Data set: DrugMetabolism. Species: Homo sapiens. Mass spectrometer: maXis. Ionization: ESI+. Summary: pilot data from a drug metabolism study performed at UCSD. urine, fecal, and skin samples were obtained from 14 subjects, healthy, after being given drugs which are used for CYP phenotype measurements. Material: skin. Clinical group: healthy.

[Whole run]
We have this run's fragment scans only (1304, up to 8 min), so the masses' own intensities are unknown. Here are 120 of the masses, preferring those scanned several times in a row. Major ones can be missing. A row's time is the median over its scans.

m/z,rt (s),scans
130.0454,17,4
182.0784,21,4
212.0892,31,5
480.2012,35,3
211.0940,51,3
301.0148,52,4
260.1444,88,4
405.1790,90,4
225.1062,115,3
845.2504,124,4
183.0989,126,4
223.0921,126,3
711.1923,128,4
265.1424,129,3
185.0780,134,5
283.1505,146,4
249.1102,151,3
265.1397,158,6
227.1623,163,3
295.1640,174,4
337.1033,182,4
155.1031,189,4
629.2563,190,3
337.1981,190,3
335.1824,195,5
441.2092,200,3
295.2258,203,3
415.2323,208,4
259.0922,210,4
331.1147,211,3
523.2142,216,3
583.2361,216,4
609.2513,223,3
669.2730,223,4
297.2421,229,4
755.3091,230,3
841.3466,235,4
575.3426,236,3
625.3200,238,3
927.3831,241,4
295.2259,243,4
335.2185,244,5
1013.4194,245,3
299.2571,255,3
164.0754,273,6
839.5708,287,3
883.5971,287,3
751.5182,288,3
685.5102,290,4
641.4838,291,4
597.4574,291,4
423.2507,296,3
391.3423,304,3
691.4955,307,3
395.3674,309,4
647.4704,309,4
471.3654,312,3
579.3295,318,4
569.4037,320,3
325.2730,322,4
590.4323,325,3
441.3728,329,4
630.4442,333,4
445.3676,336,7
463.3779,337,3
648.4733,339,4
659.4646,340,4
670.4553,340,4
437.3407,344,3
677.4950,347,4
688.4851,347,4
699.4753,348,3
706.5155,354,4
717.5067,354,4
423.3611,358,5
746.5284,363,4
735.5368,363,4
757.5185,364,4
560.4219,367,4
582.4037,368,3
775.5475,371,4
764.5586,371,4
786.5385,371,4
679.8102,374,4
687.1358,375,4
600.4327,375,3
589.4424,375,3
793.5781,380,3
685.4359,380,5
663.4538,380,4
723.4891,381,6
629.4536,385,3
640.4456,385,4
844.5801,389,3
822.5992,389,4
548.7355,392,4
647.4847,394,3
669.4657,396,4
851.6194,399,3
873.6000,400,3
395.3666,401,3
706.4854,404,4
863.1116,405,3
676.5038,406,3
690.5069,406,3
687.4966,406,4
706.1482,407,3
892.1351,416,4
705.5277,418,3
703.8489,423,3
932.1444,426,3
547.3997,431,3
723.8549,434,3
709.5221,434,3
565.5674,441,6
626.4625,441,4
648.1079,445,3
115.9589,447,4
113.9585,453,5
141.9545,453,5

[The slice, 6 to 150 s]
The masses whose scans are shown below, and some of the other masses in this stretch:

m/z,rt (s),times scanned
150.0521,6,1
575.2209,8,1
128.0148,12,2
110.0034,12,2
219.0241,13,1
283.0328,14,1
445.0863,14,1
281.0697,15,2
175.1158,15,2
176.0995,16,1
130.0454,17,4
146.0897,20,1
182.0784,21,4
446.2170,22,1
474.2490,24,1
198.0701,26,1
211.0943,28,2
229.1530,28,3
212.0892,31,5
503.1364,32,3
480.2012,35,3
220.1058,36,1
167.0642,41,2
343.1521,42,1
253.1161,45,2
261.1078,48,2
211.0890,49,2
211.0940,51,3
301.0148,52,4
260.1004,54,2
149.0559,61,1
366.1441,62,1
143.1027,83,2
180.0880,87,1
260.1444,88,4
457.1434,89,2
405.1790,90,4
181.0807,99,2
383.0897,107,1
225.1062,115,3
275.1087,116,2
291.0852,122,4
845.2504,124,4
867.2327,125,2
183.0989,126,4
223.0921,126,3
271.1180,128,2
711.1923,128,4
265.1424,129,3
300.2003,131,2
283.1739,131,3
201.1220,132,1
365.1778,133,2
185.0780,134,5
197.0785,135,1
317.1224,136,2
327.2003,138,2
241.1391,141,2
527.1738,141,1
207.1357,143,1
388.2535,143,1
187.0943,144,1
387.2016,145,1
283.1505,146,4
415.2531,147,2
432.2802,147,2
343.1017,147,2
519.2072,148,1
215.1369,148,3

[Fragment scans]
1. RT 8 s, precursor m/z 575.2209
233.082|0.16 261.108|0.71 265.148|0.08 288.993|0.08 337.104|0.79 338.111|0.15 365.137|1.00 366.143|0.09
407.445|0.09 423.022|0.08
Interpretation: Ion C31H36NaO9+, likely [M+Na]+ of C31H36O9; structure open. Confidence 0.77.
Peak assignments: 288.993 = C11H6NaO8+; 261.108 = C13H18NaO4+; 233.082 = C13H13O4+

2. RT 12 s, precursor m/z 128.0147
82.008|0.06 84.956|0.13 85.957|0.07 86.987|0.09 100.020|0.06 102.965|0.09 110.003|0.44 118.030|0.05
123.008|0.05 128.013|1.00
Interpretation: Losses from the precursor: H2O to 110.003, CO to 100.020, CH2O2 to 82.008. Formula: undetermined. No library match.

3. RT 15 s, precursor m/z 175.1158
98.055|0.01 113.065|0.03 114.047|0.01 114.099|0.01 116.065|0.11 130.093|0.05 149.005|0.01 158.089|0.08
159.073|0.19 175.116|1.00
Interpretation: Losses from the precursor: NH3 to 158.089, CH3NO to 130.093. Formula: undetermined. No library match.

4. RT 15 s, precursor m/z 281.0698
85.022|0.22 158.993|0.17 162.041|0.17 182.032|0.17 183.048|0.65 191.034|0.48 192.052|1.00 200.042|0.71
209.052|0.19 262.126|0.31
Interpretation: Likely calcium adduct ion: CaC12H17O5+. Confidence 0.55.

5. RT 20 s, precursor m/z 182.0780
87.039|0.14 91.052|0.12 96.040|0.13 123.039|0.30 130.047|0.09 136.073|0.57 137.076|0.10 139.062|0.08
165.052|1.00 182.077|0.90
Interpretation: Ion formula probably C7H13NNaO3+. Confidence 0.58.
Peak assignments: 182.077 = C7H13NNaO3+ (precursor); 165.052 = C7H10NaO3+ loss of NH3; 136.073 = C6H11NNaO+ loss of CH2O2; 130.047 = C3H9NNaO3+ loss of C4H4

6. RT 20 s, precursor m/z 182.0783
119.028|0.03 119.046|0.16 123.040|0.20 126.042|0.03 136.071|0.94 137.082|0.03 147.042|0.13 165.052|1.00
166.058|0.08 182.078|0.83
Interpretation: Ion formula probably C7H13NNaO3+. This scan alone may not settle the call. Confidence 0.74.
Peak assignments: 182.078 = C7H13NNaO3+ (precursor); 165.052 = C7H10NaO3+ loss of NH3; 136.071 = C6H11NNaO+ loss of CH2O2; 123.040 = C5H8NaO2+ loss of C2H5NO; 119.046 = C6H8NaO+ loss of CH5NO2

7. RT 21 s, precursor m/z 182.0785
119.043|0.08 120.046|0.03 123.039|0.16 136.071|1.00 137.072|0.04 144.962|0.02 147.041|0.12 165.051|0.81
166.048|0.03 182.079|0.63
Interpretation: Ion formula probably C7H13NNaO3+. This scan alone may not settle the call. Confidence 0.84.
Peak assignments: 182.079 = C7H13NNaO3+ (precursor); 165.051 = C7H10NaO3+ loss of NH3; 136.071 = C6H11NNaO+ loss of CH2O2

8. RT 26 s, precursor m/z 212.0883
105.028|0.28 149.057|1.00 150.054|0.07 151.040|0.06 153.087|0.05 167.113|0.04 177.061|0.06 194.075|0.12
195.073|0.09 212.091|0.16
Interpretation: Ion formula probably C8H15NNaO4+. Another ion of the same compound would help confirm this. Confidence 0.66.
Peak assignments: 212.091 = C8H15NNaO4+ (precursor); 153.087 = C7H14NaO2+ loss of CHNO2; 149.057 = C7H10NaO2+ loss of CH5NO2

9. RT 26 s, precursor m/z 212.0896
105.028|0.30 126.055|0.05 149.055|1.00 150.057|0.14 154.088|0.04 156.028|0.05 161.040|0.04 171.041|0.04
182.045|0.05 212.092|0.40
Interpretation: Ion formula probably C10H14NO4+. This scan alone may not settle the call. Some main peaks are unassigned, so the spectrum may be mixed.

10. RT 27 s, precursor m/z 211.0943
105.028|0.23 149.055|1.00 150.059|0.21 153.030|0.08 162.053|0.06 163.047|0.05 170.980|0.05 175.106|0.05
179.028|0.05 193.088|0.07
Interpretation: Composition C11H15O4+; not identified further. This scan alone may not settle the call. Some main peaks are unassigned, so the spectrum may be mixed.

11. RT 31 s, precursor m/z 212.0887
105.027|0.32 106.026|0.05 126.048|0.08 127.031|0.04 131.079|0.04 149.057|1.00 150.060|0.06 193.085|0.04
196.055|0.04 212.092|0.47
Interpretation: Ion C10H14NO4+, likely [M+NH4]+ of C10H10O4; structure open. Some main peaks are unassigned, so the spectrum may be mixed.

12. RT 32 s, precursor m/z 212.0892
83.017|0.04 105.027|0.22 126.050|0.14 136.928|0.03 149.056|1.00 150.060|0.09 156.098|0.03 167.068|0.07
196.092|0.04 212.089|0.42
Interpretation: Ion C10H14NO4+, likely [M+NH4]+ of C10H10O4; structure open. Some main peaks are unassigned, so the spectrum may be mixed.

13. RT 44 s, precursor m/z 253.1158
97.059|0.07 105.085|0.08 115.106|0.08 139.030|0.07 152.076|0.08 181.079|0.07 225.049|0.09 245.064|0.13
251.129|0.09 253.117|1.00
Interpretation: Ion formula probably C12H17N2O4+. This scan alone may not settle the call.

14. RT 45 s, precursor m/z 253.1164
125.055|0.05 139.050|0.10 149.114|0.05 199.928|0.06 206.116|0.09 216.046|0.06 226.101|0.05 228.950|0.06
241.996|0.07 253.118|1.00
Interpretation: Ion formula probably C12H17N2O4+. This scan alone may not settle the call.

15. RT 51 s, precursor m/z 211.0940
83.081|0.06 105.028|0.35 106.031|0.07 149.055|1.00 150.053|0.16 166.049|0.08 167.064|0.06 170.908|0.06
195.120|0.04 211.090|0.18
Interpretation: Ion formula probably C11H15O4+. This scan alone may not settle the call. Some main peaks are unassigned, so the spectrum may be mixed.

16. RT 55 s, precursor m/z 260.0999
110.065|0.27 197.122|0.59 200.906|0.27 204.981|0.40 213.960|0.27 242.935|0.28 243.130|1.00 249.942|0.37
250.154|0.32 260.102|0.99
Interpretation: Ion formula probably C13H14N3O3+. This scan alone may not settle the call. Some main peaks are unassigned, so the spectrum may be mixed.

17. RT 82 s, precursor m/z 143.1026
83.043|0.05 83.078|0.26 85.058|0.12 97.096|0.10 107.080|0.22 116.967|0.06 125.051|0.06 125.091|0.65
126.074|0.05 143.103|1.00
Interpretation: Ion formula probably C6H16NaO2+. Another ion of the same compound would help confirm this.

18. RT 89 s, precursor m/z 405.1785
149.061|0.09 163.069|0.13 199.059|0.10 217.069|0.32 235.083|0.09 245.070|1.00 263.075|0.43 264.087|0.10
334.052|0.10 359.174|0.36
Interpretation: Ion formula probably C24H25N2O4+. This scan alone may not settle the call. Confidence 0.78.
Peak assignments: 359.174 = C23H23N2O2+ loss of CH2O2; 245.070 = C16H9N2O+; 163.069 = C5H11N2O4+; 149.061 = C9H9O2+

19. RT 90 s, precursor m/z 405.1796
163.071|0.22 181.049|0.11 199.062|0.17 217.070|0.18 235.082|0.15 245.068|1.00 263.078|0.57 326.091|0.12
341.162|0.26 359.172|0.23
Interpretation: Ion formula probably C24H25N2O4+. This scan alone may not settle the call. Confidence 0.76.
Peak assignments: 359.172 = C23H23N2O2+ loss of CH2O2; 341.162 = C23H21N2O+ loss of CH2O2 + H2O; 263.078 = C16H11N2O2+; 245.068 = C16H9N2O+; 181.049 = C9H9O4+; 163.071 = C5H11N2O4+

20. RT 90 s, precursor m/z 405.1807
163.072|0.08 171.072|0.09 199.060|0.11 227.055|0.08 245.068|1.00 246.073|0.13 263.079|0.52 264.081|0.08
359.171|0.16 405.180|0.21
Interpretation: Ion formula probably C24H25N2O4+. This scan alone may not settle the call. Confidence 0.78.
Peak assignments: 405.180 = C24H25N2O4+ (precursor); 359.171 = C23H23N2O2+ loss of CH2O2; 263.079 = C16H11N2O2+; 245.068 = C16H9N2O+; 163.072 = C5H11N2O4+

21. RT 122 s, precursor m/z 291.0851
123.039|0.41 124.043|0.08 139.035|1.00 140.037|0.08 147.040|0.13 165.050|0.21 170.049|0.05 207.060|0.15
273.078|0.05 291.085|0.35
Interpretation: Composition C15H15O6+; not identified further. This scan alone may not settle the call. Some main peaks are unassigned, so the spectrum may be mixed.

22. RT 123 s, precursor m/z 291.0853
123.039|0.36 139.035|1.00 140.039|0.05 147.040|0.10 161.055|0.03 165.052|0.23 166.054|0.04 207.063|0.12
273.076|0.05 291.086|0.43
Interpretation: Composition C15H15O6+; not identified further. This scan alone may not settle the call. Some main peaks are unassigned, so the spectrum may be mixed.

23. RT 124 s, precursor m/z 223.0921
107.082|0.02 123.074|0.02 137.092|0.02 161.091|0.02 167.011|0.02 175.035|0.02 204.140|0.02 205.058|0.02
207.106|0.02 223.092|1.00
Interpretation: Ion formula probably C10H16NaO4+. This scan alone may not settle the call.

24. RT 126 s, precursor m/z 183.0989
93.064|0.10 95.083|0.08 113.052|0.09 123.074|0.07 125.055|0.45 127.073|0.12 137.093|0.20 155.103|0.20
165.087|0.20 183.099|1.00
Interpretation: Ion formula probably C10H15O3+.

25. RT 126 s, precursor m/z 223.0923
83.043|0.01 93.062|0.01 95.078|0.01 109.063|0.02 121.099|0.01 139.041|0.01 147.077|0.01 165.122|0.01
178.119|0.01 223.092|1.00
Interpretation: Ion formula probably C10H16NaO4+. This scan alone may not settle the call.

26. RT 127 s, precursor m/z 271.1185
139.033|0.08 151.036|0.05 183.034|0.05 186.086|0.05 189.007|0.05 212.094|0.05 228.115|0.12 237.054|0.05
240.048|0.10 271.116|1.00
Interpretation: Ion formula probably C14H15N4O2+. This scan alone may not settle the call.

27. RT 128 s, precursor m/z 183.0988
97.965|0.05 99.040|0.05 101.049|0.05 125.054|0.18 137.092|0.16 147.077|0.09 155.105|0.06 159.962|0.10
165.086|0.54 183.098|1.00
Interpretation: Ion formula probably C8H16NaO3+. Another ion of the same compound would help confirm this. Confidence 0.85.
Peak assignments: 183.098 = C8H16NaO3+ (precursor); 165.086 = C8H14NaO2+ loss of H2O; 155.105 = C7H16NaO2+ loss of CO; 137.092 = C7H14NaO+ loss of CH2O2; 99.040 = C3H8NaO2+ loss of C5H8O

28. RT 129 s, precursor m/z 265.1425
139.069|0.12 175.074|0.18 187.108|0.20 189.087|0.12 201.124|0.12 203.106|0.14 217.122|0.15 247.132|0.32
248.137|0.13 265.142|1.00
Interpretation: Composition C15H21O4+; not identified further.

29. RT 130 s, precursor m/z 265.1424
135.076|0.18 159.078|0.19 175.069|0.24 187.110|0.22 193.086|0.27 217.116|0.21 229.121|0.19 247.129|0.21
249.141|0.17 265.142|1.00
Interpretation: Ion C15H21O4+, likely [M+H]+ of C15H20O4; structure open.

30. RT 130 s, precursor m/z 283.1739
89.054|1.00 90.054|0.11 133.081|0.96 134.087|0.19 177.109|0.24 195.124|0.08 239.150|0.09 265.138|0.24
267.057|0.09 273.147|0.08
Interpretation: Composition C12H27O7+; not identified further. This scan alone may not settle the call. Some main peaks are unassigned, so the spectrum may be mixed.

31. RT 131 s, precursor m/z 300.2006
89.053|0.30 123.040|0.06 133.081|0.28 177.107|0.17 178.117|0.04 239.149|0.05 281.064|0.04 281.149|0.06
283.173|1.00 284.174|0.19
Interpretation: Ion formula probably C12H30NO7+. Another ion of the same compound would help confirm this. Confidence 0.78.
Peak assignments: 283.173 = C12H27O7+ loss of NH3; 239.149 = C10H23O6+ loss of C2H7NO

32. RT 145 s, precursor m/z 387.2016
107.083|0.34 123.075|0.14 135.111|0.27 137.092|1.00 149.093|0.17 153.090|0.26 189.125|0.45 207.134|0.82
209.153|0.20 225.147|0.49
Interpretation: Ion C19H31O8+, likely [M+H]+ of C19H30O8; structure open. Some main peaks are unassigned, so the spectrum may be mixed.

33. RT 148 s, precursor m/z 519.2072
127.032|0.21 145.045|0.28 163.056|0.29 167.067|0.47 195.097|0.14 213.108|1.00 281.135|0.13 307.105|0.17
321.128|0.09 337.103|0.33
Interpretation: Composition C23H35O13+; not identified further. This scan alone may not settle the call. Some main peaks are unassigned, so the spectrum may be mixed.

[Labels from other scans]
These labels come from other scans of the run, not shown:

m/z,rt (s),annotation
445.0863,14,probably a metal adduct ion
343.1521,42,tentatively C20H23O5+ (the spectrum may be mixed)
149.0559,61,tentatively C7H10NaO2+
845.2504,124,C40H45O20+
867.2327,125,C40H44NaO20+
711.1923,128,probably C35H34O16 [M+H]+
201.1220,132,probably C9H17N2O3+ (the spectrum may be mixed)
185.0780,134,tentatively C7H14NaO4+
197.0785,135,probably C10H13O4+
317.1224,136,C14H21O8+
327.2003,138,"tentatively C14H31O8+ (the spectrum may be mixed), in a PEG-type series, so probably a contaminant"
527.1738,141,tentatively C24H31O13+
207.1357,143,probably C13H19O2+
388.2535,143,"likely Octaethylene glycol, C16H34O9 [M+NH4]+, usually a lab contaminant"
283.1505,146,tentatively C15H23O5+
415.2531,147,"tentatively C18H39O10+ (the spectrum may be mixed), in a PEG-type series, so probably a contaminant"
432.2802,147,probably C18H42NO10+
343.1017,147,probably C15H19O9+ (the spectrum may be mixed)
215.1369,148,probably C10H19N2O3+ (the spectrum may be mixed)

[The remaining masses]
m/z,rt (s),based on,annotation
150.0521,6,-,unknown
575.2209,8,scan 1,probably C31H36O9 [M+Na]+
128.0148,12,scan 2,unknown
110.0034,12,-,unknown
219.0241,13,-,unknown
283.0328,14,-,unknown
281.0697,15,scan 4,probably a calcium adduct ion
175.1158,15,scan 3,unknown
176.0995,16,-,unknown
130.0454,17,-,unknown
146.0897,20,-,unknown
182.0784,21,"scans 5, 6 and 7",tentatively C7H13NNaO3+
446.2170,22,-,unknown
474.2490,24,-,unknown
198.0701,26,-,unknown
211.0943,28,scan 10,probably C11H15O4+ (the spectrum may be mixed)
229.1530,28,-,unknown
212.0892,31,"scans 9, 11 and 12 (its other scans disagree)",probably C10H10O4 [M+NH4]+ (the spectrum may be mixed)
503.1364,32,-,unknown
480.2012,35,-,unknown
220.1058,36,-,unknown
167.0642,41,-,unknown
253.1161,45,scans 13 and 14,tentatively C12H17N2O4+
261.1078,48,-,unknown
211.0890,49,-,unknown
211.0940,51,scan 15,tentatively C11H15O4+ (the spectrum may be mixed)
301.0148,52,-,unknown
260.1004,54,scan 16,tentatively C13H14N3O3+ (the spectrum may be mixed)
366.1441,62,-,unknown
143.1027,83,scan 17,tentatively C6H16NaO2+
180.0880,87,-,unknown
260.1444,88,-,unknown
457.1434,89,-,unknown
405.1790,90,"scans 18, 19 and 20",tentatively C24H25N2O4+
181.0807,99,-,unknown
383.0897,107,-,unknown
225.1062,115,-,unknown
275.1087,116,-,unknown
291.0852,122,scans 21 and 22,probably C15H15O6+ (the spectrum may be mixed)
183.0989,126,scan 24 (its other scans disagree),tentatively C10H15O3+
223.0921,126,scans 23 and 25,tentatively C10H16NaO4+
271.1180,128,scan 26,tentatively C14H15N4O2+
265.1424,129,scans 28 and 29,probably C15H20O4 [M+H]+
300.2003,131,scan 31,tentatively C12H30NO7+
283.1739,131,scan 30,"probably C12H27O7+ (the spectrum may be mixed), in a PEG-type series, so probably a contaminant"
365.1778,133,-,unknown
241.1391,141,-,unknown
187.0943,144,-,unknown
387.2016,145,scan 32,probably C19H30O8 [M+H]+ (the spectrum may be mixed)
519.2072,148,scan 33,probably C23H35O13+ (the spectrum may be mixed)